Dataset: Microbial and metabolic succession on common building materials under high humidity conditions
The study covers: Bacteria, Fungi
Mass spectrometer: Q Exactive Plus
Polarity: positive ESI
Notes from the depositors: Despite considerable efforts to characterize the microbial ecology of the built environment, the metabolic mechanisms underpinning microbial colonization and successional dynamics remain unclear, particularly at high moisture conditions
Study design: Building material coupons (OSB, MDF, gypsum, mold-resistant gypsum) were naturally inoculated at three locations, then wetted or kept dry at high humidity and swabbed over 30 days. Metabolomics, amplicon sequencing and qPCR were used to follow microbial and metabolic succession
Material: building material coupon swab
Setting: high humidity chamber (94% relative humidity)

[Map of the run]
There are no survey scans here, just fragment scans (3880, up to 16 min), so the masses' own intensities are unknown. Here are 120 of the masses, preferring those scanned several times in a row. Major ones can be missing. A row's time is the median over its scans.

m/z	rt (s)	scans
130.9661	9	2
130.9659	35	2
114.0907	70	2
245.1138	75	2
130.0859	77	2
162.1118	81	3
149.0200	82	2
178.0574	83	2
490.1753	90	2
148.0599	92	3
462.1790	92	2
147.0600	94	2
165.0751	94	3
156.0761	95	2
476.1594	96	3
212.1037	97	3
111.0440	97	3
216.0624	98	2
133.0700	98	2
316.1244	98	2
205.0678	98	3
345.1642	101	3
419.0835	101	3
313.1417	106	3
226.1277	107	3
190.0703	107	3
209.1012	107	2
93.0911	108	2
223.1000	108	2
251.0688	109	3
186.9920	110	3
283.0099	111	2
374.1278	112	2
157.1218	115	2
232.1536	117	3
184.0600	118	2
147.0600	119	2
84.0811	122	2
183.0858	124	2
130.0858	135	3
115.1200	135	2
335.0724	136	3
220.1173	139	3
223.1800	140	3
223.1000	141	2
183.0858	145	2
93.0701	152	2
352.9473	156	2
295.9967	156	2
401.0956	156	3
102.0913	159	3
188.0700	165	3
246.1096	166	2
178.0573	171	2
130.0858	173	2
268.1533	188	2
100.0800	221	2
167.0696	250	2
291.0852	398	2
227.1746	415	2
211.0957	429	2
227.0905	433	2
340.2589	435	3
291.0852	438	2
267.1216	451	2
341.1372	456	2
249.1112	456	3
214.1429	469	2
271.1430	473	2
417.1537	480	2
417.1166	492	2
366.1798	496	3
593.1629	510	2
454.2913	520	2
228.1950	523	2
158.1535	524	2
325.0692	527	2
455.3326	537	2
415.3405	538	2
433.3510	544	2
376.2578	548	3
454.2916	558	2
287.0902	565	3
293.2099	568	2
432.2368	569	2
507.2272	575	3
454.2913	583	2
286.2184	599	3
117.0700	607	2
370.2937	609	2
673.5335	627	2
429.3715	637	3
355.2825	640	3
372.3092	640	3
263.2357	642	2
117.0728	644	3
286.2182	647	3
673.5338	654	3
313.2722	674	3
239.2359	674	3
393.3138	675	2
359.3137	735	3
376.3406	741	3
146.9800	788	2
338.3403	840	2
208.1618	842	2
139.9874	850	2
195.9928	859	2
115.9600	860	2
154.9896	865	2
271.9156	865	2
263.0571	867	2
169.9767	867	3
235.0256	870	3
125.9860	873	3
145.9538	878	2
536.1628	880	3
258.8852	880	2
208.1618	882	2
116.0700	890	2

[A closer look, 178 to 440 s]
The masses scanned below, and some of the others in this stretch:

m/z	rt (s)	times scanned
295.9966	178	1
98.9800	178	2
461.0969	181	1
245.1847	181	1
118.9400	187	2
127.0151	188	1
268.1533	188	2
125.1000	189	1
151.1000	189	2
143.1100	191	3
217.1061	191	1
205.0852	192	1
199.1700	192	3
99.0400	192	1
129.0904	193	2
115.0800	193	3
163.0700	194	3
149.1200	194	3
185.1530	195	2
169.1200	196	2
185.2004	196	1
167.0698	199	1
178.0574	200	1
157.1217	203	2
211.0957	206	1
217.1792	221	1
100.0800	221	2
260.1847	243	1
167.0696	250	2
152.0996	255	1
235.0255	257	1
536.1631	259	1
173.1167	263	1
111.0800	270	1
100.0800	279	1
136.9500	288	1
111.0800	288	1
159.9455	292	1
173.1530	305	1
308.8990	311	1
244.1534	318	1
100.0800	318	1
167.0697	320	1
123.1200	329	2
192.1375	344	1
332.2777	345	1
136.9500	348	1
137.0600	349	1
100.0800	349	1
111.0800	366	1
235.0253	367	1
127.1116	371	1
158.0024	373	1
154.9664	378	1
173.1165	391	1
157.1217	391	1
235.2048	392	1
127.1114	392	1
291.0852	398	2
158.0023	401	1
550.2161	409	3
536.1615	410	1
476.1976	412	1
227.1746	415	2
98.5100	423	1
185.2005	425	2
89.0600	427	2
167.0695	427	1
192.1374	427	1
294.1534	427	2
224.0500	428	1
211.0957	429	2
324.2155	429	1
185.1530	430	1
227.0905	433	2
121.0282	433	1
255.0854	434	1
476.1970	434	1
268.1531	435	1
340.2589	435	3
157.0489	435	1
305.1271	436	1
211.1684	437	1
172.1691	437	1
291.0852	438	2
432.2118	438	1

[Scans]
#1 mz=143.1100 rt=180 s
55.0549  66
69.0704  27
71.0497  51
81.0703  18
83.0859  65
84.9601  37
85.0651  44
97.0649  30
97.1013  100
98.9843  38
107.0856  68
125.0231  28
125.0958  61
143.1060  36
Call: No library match. No formula scored well.

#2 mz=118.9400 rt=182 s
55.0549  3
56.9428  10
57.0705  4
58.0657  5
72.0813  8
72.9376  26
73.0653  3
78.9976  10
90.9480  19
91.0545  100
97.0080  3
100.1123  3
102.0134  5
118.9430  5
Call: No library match. No formula scored well.

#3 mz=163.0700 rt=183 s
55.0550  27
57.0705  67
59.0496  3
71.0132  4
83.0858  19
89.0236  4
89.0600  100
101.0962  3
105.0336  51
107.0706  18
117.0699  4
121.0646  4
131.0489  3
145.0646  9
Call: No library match. No formula scored well. Small ions: 107.0706 C4H11O3+, 89.0600 C4H9O2+.

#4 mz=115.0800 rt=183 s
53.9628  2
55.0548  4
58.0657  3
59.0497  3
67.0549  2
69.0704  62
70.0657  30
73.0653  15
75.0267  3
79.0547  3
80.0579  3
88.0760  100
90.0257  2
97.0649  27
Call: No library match. No formula scored well.

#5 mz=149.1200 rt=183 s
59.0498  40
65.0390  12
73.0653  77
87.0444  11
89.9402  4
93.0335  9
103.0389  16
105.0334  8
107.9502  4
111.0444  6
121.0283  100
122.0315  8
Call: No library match. No formula scored well.

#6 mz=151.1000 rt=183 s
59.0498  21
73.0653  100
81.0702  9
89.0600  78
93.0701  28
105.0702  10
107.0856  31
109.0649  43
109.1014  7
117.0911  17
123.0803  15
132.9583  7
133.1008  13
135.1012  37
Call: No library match. No formula scored well. Small ions: 123.0803 C8H11O+, 109.1014 C8H13+, 109.0649 C7H9O+, 107.0856 C8H11+, 105.0702 C8H9+, 93.0701 C7H9+, 81.0702 C6H9+.

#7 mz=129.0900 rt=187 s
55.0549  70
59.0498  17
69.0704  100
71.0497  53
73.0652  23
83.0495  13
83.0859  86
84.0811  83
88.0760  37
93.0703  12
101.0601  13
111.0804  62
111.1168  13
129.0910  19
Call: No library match. No formula scored well. Neutral losses: H2O to 111.0804, C2H4 to 101.0601, CH2O2 to 83.0859, C2H4O2 to 69.0704. Small ions: 111.0804 C7H11O+, 101.0601 C5H9O2+, 88.0760 C4H10NO+, 84.0811 C5H10N+, 83.0859 C6H11+, 83.0495 C5H7O+, 73.0652 C4H9O+, 71.0497 C4H7O+, 69.0704 C5H9+, 59.0498 C3H7O+, 55.0549 C4H7+.

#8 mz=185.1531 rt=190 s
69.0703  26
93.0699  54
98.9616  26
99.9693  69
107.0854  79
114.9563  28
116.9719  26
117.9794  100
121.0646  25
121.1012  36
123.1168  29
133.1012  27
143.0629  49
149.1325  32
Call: Likely formula C11H20O2 ([M+H]+, ion C11H21O2+).

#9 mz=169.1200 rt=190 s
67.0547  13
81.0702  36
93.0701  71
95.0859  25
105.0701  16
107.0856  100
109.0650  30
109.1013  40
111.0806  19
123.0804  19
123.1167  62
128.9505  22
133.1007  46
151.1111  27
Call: Likely formula C10H16O2 ([M+H]+, ion C10H17O2+).
Peak assignments:
67.0547: C5H7+
81.0702: C6H9+
93.0701: C7H9+
95.0859: C7H11+
105.0701: C8H9+
107.0856: C8H11+
109.0650: C7H9O+
109.1013: C8H13+
111.0806: C7H11O+
123.0804: C8H11O+
123.1167: C9H15+
133.1007: C10H13+
151.1111: C10H15O+

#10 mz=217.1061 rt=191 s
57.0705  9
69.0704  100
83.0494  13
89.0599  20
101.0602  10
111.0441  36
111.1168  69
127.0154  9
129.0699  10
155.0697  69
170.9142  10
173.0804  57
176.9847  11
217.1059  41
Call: Likely formula C10H16O5 ([M+H]+, ion C10H17O5+).
Peak assignments:
57.0705: C4H9+
69.0704: C5H9+
83.0494: C5H7O+
89.0599: C4H9O2+
101.0602: C5H9O2+
111.0441: C6H7O2+
111.1168: C8H15+
155.0697: C8H11O3+
173.0804: C8H13O4+
217.1059: C10H17O5+ precursor

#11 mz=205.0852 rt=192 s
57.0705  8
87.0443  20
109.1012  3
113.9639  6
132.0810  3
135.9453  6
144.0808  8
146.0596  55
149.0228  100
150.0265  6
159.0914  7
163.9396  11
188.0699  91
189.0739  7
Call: Tentative composition C12H13O3+. A better scan would help confirm this. Some main peaks are unassigned, so the spectrum may be mixed.

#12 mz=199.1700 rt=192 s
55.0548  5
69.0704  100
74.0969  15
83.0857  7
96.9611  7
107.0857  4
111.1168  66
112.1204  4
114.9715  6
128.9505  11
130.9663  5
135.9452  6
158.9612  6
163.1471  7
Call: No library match. No formula scored well. Small ions: 111.1168 C8H15+, 83.0857 C6H11+, 69.0704 C5H9+, 55.0548 C4H7+.

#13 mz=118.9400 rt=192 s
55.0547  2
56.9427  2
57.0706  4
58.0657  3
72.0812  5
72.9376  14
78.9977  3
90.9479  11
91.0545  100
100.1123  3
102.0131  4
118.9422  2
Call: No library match. No formula scored well.

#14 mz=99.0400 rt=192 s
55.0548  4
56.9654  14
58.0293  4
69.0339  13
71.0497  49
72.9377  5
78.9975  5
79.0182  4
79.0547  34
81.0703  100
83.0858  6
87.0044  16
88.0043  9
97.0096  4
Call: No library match. No formula scored well.

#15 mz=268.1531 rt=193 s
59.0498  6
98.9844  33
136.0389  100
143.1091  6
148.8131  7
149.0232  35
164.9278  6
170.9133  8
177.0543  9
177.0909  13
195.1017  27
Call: Tentative composition C14H22NO4+. This ion alone may not settle the call.
Peak assignments:
59.0498: C3H7O+
177.0909: C11H13O2+
195.1017: C11H15O3+

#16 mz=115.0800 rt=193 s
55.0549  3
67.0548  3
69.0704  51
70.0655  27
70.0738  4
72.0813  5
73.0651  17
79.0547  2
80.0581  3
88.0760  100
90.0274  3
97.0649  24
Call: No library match. No formula scored well.

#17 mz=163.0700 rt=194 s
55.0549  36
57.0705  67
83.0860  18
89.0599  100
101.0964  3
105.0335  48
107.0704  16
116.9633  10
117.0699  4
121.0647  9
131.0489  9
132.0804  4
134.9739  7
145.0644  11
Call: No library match. No formula scored well. Small ions: 107.0704 C4H11O3+, 89.0599 C4H9O2+.

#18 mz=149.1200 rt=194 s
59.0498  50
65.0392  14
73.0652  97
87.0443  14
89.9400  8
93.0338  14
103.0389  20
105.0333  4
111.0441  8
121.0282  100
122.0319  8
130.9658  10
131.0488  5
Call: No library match. No formula scored well.

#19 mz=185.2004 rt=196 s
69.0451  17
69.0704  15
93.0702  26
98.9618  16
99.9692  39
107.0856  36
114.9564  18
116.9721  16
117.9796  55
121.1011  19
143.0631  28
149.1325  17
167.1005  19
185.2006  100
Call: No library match. No formula scored well. Small ions: 69.0704 C5H9+.

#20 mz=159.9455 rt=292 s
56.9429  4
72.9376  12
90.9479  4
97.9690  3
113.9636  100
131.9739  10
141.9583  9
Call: Reads as inorganic or metal-containing ion.

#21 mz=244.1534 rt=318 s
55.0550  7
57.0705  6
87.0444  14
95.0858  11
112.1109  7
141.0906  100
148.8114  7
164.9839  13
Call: [M+NH4]+ of C12H18O4; a weak lead is Butane-1,4-diyl bis(2-methylprop-2-enoate), C=C(C)C(=O)OCCCCOC(=O)C(=C)C or something close to it.
Ranked candidates for C12H18O4 [M+NH4]+:
Butane-1,4-diyl bis(2-methylprop-2-enoate), C=C(C)C(=O)OCCCCOC(=O)C(=C)C 20%
1,3-Butyleneglycol dimethacrylate, C=C(C)C(=O)OCCC(C)OC(=O)C(=C)C 20%
other 60%
Peak assignments:
55.0550: C4H7+
57.0705: C4H9+
87.0444: C4H7O2+
95.0858: C7H11+
141.0906: C8H13O2+

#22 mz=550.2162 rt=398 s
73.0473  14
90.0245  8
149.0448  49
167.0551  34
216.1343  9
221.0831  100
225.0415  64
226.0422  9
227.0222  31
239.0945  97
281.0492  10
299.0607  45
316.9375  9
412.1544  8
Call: Reads as siloxane background ion.

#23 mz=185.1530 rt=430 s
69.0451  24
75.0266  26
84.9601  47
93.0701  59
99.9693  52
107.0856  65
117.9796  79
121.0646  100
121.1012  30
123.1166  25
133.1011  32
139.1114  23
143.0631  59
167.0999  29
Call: Likely formula C11H20O2 ([M+H]+, ion C11H21O2+).

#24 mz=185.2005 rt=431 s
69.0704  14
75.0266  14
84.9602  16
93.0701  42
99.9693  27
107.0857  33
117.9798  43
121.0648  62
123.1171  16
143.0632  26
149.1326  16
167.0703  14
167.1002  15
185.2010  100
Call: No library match. No formula scored well. Small ions: 69.0704 C5H9+.

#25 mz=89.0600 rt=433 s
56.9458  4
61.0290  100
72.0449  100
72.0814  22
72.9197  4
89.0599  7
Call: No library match. No formula scored well. Neutral losses: C2H4 to 61.0290. Small ions: 61.0290 C2H5O2+.

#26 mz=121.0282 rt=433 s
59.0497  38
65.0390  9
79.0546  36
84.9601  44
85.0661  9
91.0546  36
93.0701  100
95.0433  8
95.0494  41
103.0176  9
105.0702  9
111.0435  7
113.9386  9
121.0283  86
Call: Tentative composition C7H5O2+. A better scan would help confirm this. Some main peaks are unassigned, so the spectrum may be mixed.

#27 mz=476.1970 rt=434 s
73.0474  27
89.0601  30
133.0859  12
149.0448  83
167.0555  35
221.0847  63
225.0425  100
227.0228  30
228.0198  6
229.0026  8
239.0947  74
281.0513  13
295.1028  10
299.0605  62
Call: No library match. No formula scored well. Small ions: 133.0859 C6H13O3+, 89.0601 C4H9O2+.

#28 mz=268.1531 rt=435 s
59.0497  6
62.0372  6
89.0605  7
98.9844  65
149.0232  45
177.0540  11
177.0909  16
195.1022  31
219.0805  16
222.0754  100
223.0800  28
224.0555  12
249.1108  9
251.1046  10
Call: Tentative composition C14H22NO4+. This ion alone may not settle the call. Some main peaks are unassigned, so the spectrum may be mixed.

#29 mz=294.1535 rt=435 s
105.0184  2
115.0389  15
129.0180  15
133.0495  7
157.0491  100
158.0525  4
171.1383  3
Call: [M+NH4]+ of C12H20O7, probably Triethyl citrate, CCOC(=O)CC(O)(CC(=O)OCC)C(=O)OCC.
Ranked candidates for C12H20O7 [M+NH4]+:
Triethyl citrate, CCOC(=O)CC(O)(CC(=O)OCC)C(=O)OCC 88%
other 12%
Peak assignments:
115.0389: C5H7O3+
129.0180: C5H5O4+
133.0495: C5H9O4+
157.0491: C7H9O4+

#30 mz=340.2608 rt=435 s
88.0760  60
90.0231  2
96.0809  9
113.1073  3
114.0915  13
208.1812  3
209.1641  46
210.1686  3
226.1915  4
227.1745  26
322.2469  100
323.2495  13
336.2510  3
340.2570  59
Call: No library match. No formula scored well. Small ions: 114.0915 C6H12NO+, 96.0809 C6H10N+, 88.0760 C4H10NO+.

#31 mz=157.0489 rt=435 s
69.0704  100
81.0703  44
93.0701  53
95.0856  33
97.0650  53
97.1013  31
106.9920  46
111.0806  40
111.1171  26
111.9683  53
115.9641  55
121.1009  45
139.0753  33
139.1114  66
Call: Ion formula C7H9O4+; adduct and structure open. A better scan would help confirm this. Some main peaks are unassigned, so the spectrum may be mixed.

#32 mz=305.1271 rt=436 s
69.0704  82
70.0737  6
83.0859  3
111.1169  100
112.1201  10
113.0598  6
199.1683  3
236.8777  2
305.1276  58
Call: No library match. Ranked ion formulas (unconfirmed): C19H17N2O2+ 0.50; C11H21N4O4S+ 0.29. Small ions: 113.0598 C6H9O2+, 111.1169 C8H15+, 69.0704 C5H9+.

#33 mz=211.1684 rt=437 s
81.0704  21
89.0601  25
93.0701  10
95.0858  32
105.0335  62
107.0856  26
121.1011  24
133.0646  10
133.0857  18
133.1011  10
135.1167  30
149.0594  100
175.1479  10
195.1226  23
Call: Likely formula C13H22O2 ([M+H]+, ion C13H23O2+).

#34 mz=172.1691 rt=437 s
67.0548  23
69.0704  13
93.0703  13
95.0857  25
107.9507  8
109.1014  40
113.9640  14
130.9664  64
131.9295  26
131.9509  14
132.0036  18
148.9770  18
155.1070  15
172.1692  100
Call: Tentative composition C10H22NO+.

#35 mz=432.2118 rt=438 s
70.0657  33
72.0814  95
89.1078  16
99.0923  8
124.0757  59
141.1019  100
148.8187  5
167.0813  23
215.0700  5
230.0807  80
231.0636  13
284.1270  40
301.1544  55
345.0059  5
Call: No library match. Ranked ion formulas (unconfirmed): C22H30N3O6+ 0.65. Top candidate: [M+H]+ of C22H29N3O6. Assuming C22H30N3O6+: assigned ions: 301.1544 C17H21N2O3+, 284.1270 C17H18NO3+, 230.0807 C13H12NO3+, 215.0700 C13H11O3+, 167.0813 C8H11N2O2+, 141.1019 C7H13N2O+, 124.0757 C7H10NO+, 99.0923 C5H11N2+, 89.1078 C4H13N2+, 72.0814 C4H10N+, 70.0657 C4H8N+.

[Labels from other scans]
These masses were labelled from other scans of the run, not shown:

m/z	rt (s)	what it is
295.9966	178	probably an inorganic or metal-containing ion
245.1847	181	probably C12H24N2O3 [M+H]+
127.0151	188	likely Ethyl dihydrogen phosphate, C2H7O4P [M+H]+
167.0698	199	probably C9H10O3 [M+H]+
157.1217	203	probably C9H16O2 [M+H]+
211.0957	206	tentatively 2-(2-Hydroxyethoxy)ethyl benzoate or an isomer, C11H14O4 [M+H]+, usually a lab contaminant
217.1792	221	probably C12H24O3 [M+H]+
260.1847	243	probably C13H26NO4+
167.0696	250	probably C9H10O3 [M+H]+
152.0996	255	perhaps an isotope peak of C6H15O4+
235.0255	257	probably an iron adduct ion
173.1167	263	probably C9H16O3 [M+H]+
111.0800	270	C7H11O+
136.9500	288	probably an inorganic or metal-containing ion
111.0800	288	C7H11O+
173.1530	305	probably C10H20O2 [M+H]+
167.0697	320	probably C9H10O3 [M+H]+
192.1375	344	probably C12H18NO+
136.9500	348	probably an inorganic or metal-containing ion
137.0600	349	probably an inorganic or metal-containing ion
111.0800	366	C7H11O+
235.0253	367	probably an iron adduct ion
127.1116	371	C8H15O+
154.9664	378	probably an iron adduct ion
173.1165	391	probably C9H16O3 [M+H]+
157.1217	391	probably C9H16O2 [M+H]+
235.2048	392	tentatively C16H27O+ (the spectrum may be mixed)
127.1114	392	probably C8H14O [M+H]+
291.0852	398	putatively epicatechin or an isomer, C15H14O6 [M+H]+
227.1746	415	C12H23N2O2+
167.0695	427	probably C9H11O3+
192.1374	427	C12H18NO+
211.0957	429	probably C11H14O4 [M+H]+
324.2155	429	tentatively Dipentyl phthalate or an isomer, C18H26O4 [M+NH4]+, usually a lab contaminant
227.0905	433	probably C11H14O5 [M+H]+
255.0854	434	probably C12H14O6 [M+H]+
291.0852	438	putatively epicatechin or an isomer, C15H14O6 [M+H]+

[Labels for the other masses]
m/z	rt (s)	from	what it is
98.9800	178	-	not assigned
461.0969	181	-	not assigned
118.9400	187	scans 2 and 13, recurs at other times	not assigned (perhaps background, or a peak's tail)
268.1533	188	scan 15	tentatively C14H22NO4+
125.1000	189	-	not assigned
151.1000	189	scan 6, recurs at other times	not assigned (perhaps background, or a peak's tail)
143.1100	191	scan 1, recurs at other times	not assigned (perhaps background, or a peak's tail)
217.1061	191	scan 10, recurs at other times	probably C10H16O5 [M+H]+ (perhaps background, or a peak's tail)
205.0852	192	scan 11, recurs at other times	tentatively C12H13O3+ (the spectrum may be mixed) (perhaps background, or a peak's tail)
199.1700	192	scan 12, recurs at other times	not assigned (perhaps background, or a peak's tail)
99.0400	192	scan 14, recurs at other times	not assigned (perhaps background, or a peak's tail)
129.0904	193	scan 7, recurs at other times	not assigned (perhaps background, or a peak's tail)
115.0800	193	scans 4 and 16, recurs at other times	not assigned (perhaps background, or a peak's tail)
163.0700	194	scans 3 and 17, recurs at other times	not assigned (perhaps background, or a peak's tail)
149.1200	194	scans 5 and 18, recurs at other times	not assigned (perhaps background, or a peak's tail)
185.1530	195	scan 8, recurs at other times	probably C11H20O2 [M+H]+ (perhaps background, or a peak's tail)
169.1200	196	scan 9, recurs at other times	probably C10H16O2 [M+H]+ (perhaps background, or a peak's tail)
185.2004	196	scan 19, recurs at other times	not assigned (perhaps background, or a peak's tail)
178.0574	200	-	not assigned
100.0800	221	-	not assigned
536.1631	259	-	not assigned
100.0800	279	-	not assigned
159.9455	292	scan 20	probably an inorganic or metal-containing ion
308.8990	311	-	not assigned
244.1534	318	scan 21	tentatively Butane-1,4-diyl bis(2-methylprop-2-enoate) or an isomer, C12H18O4 [M+NH4]+, usually a lab contaminant
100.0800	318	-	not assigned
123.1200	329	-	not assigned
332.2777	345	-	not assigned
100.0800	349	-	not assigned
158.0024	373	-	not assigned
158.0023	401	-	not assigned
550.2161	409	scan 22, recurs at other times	probably a siloxane background ion (perhaps background, or a peak's tail)
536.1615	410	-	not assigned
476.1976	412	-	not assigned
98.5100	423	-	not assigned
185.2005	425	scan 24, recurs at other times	not assigned (perhaps background, or a peak's tail)
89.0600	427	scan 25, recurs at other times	not assigned (perhaps background, or a peak's tail)
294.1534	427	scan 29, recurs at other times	likely Triethyl citrate, C12H20O7 [M+NH4]+, usually a lab contaminant (perhaps background, or a peak's tail)
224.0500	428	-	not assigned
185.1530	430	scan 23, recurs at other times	probably C11H20O2 [M+H]+ (perhaps background, or a peak's tail)
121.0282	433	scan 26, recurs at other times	tentatively C7H5O2+ (the spectrum may be mixed) (perhaps background, or a peak's tail)
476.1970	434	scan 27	not assigned
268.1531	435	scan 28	tentatively C14H22NO4+ (the spectrum may be mixed)
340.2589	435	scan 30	not assigned
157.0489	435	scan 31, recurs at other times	probably C7H9O4+ (the spectrum may be mixed) (perhaps background, or a peak's tail)
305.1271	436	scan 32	not assigned
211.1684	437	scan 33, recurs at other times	probably C13H22O2 [M+H]+ (perhaps background, or a peak's tail)
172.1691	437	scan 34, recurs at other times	tentatively C10H22NO+ (perhaps background, or a peak's tail)
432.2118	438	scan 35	not assigned